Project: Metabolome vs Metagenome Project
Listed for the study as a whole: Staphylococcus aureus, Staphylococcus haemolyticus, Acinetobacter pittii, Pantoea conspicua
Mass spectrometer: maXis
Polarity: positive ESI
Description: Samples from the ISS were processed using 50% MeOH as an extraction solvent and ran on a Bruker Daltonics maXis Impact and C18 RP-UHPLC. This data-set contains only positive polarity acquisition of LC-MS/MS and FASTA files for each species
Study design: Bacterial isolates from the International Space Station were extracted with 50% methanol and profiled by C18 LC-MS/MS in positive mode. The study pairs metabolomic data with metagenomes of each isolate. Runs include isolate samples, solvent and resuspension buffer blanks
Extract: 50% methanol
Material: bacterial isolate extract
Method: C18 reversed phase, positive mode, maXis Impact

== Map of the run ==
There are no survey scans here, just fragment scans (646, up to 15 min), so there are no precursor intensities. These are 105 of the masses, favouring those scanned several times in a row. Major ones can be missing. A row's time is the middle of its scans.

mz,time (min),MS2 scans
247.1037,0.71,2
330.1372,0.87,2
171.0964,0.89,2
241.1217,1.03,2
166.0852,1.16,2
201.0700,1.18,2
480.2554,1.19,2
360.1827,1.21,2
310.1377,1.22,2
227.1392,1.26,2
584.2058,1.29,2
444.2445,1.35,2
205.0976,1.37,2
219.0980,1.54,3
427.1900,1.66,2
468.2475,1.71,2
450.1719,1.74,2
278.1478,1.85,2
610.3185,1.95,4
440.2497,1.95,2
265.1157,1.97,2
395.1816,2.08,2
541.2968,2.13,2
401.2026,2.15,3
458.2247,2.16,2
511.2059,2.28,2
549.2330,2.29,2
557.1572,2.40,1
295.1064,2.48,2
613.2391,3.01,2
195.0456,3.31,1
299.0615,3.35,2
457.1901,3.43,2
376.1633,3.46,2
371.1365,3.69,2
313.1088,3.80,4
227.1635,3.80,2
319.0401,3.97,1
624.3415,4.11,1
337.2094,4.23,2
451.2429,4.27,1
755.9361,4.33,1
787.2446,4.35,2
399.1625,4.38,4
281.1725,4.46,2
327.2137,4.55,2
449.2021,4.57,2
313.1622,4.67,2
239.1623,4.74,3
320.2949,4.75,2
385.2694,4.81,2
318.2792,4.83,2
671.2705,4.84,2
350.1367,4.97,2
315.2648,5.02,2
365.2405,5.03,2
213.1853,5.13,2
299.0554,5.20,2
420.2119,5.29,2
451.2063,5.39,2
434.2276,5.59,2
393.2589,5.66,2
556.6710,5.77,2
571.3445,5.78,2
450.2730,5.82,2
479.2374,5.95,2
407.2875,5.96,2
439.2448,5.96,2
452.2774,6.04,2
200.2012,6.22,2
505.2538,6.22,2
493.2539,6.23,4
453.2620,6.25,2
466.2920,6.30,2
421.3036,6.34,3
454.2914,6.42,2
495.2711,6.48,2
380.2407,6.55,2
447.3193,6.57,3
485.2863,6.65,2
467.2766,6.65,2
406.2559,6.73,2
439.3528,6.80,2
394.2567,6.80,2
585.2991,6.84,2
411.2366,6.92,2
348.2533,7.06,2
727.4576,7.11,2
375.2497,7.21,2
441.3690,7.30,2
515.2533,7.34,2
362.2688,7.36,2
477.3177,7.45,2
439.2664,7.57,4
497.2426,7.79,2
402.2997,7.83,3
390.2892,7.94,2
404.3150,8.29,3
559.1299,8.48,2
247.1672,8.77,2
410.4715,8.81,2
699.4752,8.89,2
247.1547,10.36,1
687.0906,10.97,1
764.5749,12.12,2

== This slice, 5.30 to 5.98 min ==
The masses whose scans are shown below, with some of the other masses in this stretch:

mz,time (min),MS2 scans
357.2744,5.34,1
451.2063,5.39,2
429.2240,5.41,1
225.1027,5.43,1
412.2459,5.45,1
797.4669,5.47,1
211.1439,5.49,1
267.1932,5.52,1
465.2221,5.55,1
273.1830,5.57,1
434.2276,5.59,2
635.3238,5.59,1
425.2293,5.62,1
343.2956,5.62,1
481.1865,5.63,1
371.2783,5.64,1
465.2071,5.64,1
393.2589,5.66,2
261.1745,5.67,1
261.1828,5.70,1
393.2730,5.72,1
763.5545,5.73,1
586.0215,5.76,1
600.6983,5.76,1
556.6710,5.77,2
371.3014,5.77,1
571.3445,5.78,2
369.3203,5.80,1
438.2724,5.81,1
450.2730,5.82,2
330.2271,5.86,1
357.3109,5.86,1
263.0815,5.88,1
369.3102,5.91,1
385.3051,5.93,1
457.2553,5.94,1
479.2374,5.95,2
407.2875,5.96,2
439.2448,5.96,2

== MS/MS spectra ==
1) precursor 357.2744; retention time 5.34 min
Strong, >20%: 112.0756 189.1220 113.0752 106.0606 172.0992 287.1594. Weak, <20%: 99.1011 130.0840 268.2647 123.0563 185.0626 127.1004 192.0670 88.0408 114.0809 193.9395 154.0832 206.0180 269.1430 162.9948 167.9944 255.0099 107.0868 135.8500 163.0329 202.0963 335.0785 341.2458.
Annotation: Ranked ion formulas (unconfirmed): C19H37N2O4+, score 0.13.

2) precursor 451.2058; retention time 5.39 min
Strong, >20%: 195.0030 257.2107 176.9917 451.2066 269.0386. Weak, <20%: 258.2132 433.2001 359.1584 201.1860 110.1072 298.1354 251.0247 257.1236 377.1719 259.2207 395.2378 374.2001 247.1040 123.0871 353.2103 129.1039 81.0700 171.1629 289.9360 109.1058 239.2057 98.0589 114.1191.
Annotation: Likely the lipid LPG 12:0 (C18H37O9P, [M+Na]+). Estimated probability 0.75.
Peaks: 451.2066: C18H37NaO9P+ (precursor) | 377.1719: C17H30O7P+ | 359.1584: C15H29NaO6P+ loss of C3H8O3 | 353.2103: C16H34O6P+ loss of C2H3NaO3 | 269.0386: C6H15NaO8P+ | 257.2107: C15H29O3+ | 195.0030: C3H9NaO6P+ | 176.9917: C3H7NaO5P+ | 81.0700: C6H9+

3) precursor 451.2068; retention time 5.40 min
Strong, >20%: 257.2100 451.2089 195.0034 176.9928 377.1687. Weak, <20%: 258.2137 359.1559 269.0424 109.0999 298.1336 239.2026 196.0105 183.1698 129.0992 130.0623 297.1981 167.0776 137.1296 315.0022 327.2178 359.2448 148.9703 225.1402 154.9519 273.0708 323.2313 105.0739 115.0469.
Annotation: Likely the lipid LPG 12:0 (C18H37O9P, [M+Na]+). Estimated probability 0.75.
Peaks: 451.2089: C18H37NaO9P+ (precursor) | 377.1687: C15H31NaO7P+ loss of C3H6O2 | 298.1336: C15H23O4P+• | 269.0424: C8H14O8P+ | 257.2100: C15H29O3+ | 195.0034: C3H9NaO6P+ | 176.9928: C3H7NaO5P+

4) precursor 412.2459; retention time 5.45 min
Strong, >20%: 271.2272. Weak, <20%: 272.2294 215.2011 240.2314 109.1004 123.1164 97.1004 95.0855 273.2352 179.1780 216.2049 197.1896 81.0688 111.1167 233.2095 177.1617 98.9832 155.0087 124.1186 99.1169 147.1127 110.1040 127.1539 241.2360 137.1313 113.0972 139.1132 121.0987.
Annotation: Fragments are those of a lysophosphatidylethanolamine. Mass fits LPE 13:0, C18H38NO7P, as [M+H]+. The spectrum gives chain length, not branching or attachment site.
Peaks: 271.2272: C16H31O3+ | 240.2314: C15H30NO+ | 215.2011: C13H27O2+ | 123.1164: C9H15+ | 109.1004: C8H13+ | 97.1004: C7H13+ | 95.0855: C7H11+

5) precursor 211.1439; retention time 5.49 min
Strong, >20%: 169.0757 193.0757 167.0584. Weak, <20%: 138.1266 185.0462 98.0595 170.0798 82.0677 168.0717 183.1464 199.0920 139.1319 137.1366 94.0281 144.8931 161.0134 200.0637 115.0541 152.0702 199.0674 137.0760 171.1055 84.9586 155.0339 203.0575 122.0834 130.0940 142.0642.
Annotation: Ion formula probably C11H19N2O2+. Much of the strong signal is not assigned to this ion.

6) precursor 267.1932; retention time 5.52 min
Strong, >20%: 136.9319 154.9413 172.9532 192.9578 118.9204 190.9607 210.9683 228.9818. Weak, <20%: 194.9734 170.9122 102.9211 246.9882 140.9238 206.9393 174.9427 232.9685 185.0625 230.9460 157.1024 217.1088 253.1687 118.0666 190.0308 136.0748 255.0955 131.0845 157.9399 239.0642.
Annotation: No annotation.

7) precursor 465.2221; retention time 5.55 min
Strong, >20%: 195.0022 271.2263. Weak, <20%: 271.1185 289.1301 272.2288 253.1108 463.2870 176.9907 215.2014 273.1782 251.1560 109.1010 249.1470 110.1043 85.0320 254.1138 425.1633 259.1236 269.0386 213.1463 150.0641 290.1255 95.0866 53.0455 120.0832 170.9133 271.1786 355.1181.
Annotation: Likely the lipid LPG 13:0 (C19H39O9P, [M+Na]+). Estimated probability 0.75.
Peaks: 271.2263: C16H31O3+ | 269.0386: C6H15NaO8P+ | 215.2014: C13H27O2+ | 213.1463: C10H22NaO3+ | 195.0022: C3H9NaO6P+ | 109.1010: C8H13+

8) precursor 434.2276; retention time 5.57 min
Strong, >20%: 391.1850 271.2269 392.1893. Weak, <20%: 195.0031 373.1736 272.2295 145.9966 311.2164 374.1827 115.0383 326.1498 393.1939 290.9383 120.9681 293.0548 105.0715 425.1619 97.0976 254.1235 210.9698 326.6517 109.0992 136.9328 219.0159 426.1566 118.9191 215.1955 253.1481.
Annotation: Likely the lipid LPE 13:0 (C18H38NO7P, [M+Na]+). Estimated probability 0.79.
Peaks: 391.1850: C16H33NaO7P+ loss of C2H5N | 373.1736: C16H31NaO6P+ loss of C2H7NO | 271.2269: C16H31O3+ | 195.0031: C3H9NaO6P+ | 145.9966: C2H6NNaO3P+ | 115.0383: C5H7O3+

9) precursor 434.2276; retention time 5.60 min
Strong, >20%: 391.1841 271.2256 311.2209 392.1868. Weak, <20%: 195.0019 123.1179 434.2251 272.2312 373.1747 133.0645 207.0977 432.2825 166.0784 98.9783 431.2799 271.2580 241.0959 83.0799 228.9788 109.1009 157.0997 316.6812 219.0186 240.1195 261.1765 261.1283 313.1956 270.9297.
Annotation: Likely the lipid LPE 13:0 (C18H38NO7P, [M+Na]+). Estimated probability 0.75.
Peaks: 434.2251: C18H38NNaO7P+ (precursor) | 391.1841: C16H33NaO7P+ loss of C2H5N | 373.1747: C16H31NaO6P+ loss of C2H7NO | 271.2256: C16H31O3+ | 241.0959: C10H19NaO3P+ | 240.1195: C10H19NNaO4+ | 195.0019: C3H9NaO6P+ | 133.0645: C9H9O+ | 109.1009: C8H13+

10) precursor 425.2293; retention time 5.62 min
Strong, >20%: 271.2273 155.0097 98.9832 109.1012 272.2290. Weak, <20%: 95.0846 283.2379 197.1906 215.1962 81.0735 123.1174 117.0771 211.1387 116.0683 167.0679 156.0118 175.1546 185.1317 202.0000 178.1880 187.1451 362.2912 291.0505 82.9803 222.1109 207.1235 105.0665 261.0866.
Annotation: Appears at about the same time as scan 7, and the two masses fit one molecule, C19H39O9P, as [M+Na]+ there and [M+H-H2O]+ here. So this ion is probably C19H38O8P+.
Peaks: 271.2273: C16H31O3+ | 207.1235: C9H19O5+ | 197.1906: C13H25O+ | 185.1317: C14H17+ | 155.0097: C3H8O5P+ | 123.1174: C9H15+ | 109.1012: C8H13+ | 98.9832: H4O4P+ | 95.0846: C7H11+

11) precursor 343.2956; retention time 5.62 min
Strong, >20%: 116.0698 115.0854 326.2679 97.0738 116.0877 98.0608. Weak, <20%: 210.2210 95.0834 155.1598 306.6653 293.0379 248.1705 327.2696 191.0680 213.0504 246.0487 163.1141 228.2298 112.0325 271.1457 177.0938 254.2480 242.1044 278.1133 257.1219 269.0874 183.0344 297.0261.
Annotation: Composition C19H39N2O3+; not identified further. Estimated probability 1.00. Likely class: Carboxylic acids and derivatives.
Peaks: 326.2679: C19H36NO3+ loss of NH3 | 254.2480: C16H32NO+ loss of C3H7NO2 | 210.2210: C14H28N+ | 116.0698: C5H10NO2+ | 115.0854: C5H11N2O+ | 98.0608: C5H8NO+

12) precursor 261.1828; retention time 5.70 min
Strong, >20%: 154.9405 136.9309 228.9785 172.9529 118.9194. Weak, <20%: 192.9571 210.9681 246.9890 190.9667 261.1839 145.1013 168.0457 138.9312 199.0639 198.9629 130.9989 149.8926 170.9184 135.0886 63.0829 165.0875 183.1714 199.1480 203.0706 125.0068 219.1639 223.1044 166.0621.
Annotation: No annotation.

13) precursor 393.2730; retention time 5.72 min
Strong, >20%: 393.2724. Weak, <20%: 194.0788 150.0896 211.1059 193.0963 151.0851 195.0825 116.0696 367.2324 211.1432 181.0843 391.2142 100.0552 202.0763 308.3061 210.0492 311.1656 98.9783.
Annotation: Ion formula probably C20H38N2NaO4+. This ion alone may not settle the call. Estimated probability 0.66.
Peaks: 393.2724: C20H38N2NaO4+ (precursor) | 211.1432: C11H19N2O2+ | 211.1059: C8H16N2NaO3+ | 194.0788: C8H13NNaO3+ | 193.0963: C10H13N2O2+ | 181.0843: C8H14NaO3+ | 150.0896: C7H13NNaO+ | 116.0696: C5H10NO2+

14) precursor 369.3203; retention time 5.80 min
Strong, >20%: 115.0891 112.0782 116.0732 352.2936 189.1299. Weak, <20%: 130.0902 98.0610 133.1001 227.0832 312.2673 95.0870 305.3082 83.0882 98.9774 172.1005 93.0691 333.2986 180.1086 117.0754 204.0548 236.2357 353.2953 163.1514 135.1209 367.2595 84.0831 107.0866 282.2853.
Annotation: Mass differences fit NH3 to 352.2936. By mass alone: 93.0691 C7H9+.

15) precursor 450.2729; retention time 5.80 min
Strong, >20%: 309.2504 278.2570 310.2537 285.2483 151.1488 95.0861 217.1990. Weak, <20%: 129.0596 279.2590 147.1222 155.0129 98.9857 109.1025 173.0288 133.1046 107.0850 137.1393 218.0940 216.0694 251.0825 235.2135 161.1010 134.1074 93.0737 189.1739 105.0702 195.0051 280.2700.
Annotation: By mass alone: 151.1488 C11H19+, 107.0850 C8H11+, 105.0702 C8H9+, 95.0861 C7H11+.

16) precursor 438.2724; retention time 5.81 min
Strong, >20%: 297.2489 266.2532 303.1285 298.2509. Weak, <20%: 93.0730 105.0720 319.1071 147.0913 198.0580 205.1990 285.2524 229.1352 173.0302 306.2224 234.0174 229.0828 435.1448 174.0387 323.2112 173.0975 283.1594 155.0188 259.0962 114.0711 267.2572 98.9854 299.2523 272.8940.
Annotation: By mass alone: 147.0913 C9H11N2+.

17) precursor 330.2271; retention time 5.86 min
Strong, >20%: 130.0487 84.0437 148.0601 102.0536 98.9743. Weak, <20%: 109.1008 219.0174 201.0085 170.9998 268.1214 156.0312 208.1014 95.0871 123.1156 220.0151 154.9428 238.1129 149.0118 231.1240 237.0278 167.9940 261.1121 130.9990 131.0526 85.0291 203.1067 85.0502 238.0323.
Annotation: [M+H]+ of C17H31NO5; a weak lead is glutamate dodecanoic acid, CCCCCCCCCCCC(=O)NC(CCC(=O)O)C(=O)O or something close to it. Estimated probability 0.64. Likely class: Carboxylic acids and derivatives.
Peaks: 148.0601: C5H10NO4+ | 130.0487: C5H8NO3+ | 109.1008: C8H13+ | 85.0291: C4H5O2+ | 84.0437: C4H6NO+
Ranked candidates for C17H31NO5 [M+H]+: 0.42 glutamate dodecanoic acid, CCCCCCCCCCCC(=O)NC(CCC(=O)O)C(=O)O | 0.58 not listed

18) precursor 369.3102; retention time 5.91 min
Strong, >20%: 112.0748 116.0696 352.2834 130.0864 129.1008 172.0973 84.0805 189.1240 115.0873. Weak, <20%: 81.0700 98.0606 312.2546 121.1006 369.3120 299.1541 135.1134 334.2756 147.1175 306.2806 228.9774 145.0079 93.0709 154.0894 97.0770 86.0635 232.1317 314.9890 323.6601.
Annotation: Ion formula probably C21H41N2O3+. Estimated probability 0.57.
Peaks: 369.3120: C21H41N2O3+ (precursor) | 352.2834: C21H38NO3+ loss of NH3 | 334.2756: C21H36NO2+ loss of H2O + NH3 | 312.2546: C18H34NO3+ loss of C3H7N | 306.2806: C20H36NO+ loss of CH5NO2 | 189.1240: C8H17N2O3+ | 172.0973: C8H14NO3+ | 147.1175: C11H15+ | 135.1134: C5H15N2O2+ | 130.0864: C6H12NO2+ | 121.1006: C9H13+ | 116.0696: C5H10NO2+ | 115.0873: C5H11N2O+ | 112.0748: C6H10NO+ | 98.0606: C5H8NO+ | 84.0805: C5H10N+ | 81.0700: C6H9+

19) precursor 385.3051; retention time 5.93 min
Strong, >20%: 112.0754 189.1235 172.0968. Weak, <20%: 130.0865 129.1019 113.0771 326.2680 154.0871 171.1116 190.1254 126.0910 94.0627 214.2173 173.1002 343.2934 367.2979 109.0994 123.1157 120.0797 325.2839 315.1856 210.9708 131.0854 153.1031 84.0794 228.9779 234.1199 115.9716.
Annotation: Ion formula probably C21H41N2O4+. Estimated probability 0.78.
Peaks: 326.2680: C19H36NO3+ loss of C2H5NO | 189.1235: C8H17N2O3+ | 172.0968: C8H14NO3+ | 171.1116: C8H15N2O2+ | 130.0865: C6H12NO2+ | 129.1019: C6H13N2O+ | 126.0910: C7H12NO+ | 112.0754: C6H10NO+

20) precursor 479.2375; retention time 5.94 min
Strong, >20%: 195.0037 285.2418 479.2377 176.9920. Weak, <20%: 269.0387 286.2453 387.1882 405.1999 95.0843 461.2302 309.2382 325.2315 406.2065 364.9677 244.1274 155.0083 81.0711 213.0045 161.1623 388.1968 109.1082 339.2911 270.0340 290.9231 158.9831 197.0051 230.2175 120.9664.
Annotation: Likely the lipid LPG 14:0 (C20H41O9P, [M+Na]+). Estimated probability 0.87.
Peaks: 479.2377: C20H41NaO9P+ (precursor) | 405.1999: C17H35NaO7P+ loss of C3H6O2 | 387.1882: C17H33NaO6P+ loss of C3H8O3 | 309.2382: C17H34NaO3+ | 285.2418: C17H33O3+ | 269.0387: C6H15NaO8P+ | 195.0037: C3H9NaO6P+ | 176.9920: C3H7NaO5P+

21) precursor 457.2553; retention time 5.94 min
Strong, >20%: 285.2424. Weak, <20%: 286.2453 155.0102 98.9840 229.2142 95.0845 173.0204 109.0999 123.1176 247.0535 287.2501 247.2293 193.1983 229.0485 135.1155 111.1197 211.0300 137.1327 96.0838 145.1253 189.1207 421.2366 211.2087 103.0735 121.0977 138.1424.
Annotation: Elutes with scan 20, and together they fit one molecule, C20H41O9P, as [M+Na]+ there and [M+H]+ here. Tentatively the lipid LPG 14:0 (C20H41O9P, [M+H]+). Estimated probability 0.67.
Peaks: 285.2424: C17H33O3+ | 155.0102: C3H8O5P+ | 98.9840: H4O4P+ | 95.0845: C7H11+

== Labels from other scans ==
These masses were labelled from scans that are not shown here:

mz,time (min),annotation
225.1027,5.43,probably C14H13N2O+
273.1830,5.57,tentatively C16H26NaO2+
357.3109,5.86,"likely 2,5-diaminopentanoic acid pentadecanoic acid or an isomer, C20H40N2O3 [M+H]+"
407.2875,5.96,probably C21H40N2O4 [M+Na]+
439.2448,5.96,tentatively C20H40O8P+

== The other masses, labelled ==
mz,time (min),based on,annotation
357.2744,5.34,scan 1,unknown
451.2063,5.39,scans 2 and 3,"likely LPG 12:0, C18H37O9P [M+Na]+"
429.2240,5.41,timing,probably [M+H]+ of the molecule that gives 451.2063 (likely LPG 12:0)
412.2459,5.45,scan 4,"LPE 13:0, C18H38NO7P [M+H]+"
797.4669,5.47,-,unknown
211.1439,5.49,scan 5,tentatively C11H19N2O2+ (the spectrum may be mixed)
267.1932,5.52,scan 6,unknown
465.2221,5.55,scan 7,"likely LPG 13:0, C19H39O9P [M+Na]+"
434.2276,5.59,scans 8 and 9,"likely LPE 13:0, C18H38NO7P [M+Na]+"
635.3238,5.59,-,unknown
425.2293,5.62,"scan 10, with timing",probably [M+H-H2O]+ of the molecule that gives 465.2221 (likely LPG 13:0)
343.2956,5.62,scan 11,C19H39N2O3+
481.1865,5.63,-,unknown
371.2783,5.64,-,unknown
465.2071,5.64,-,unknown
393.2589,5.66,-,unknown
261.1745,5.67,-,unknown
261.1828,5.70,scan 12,unknown
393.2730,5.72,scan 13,tentatively C20H38N2NaO4+
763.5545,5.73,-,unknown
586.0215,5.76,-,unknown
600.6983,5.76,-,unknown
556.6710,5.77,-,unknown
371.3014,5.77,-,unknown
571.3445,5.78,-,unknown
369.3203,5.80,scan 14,unknown
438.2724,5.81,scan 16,unknown
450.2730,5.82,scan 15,unknown
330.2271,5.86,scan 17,"tentatively glutamate dodecanoic acid or an isomer, C17H31NO5 [M+H]+"
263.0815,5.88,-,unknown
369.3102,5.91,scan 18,tentatively C21H41N2O3+
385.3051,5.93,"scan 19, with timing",probably [M+H]+ of the molecule that gives 407.2875 (C21H40N2O4)
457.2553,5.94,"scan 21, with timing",probably [M+H]+ of the molecule that gives 479.2374 (likely LPG 14:0)
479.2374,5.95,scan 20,"likely LPG 14:0, C20H41O9P [M+Na]+"

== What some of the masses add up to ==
- At 5.39 min, 2 masses probably come from one molecule, likely LPG 12:0 (C18H37O9P): 451.2063 [M+Na]+ and 429.2240 [M+H]+.
- At 5.55 min, 2 masses probably come from one molecule, likely LPG 13:0 (C19H39O9P): 465.2221 [M+Na]+ and 425.2293 [M+H-H2O]+.
- At 5.95 min, 2 masses probably come from one molecule, likely LPG 14:0 (C20H41O9P): 479.2374 [M+Na]+ and 457.2553 [M+H]+.
- At 5.96 min, 2 masses probably come from one molecule, C21H40N2O4: 407.2875 [M+Na]+ and 385.3051 [M+H]+.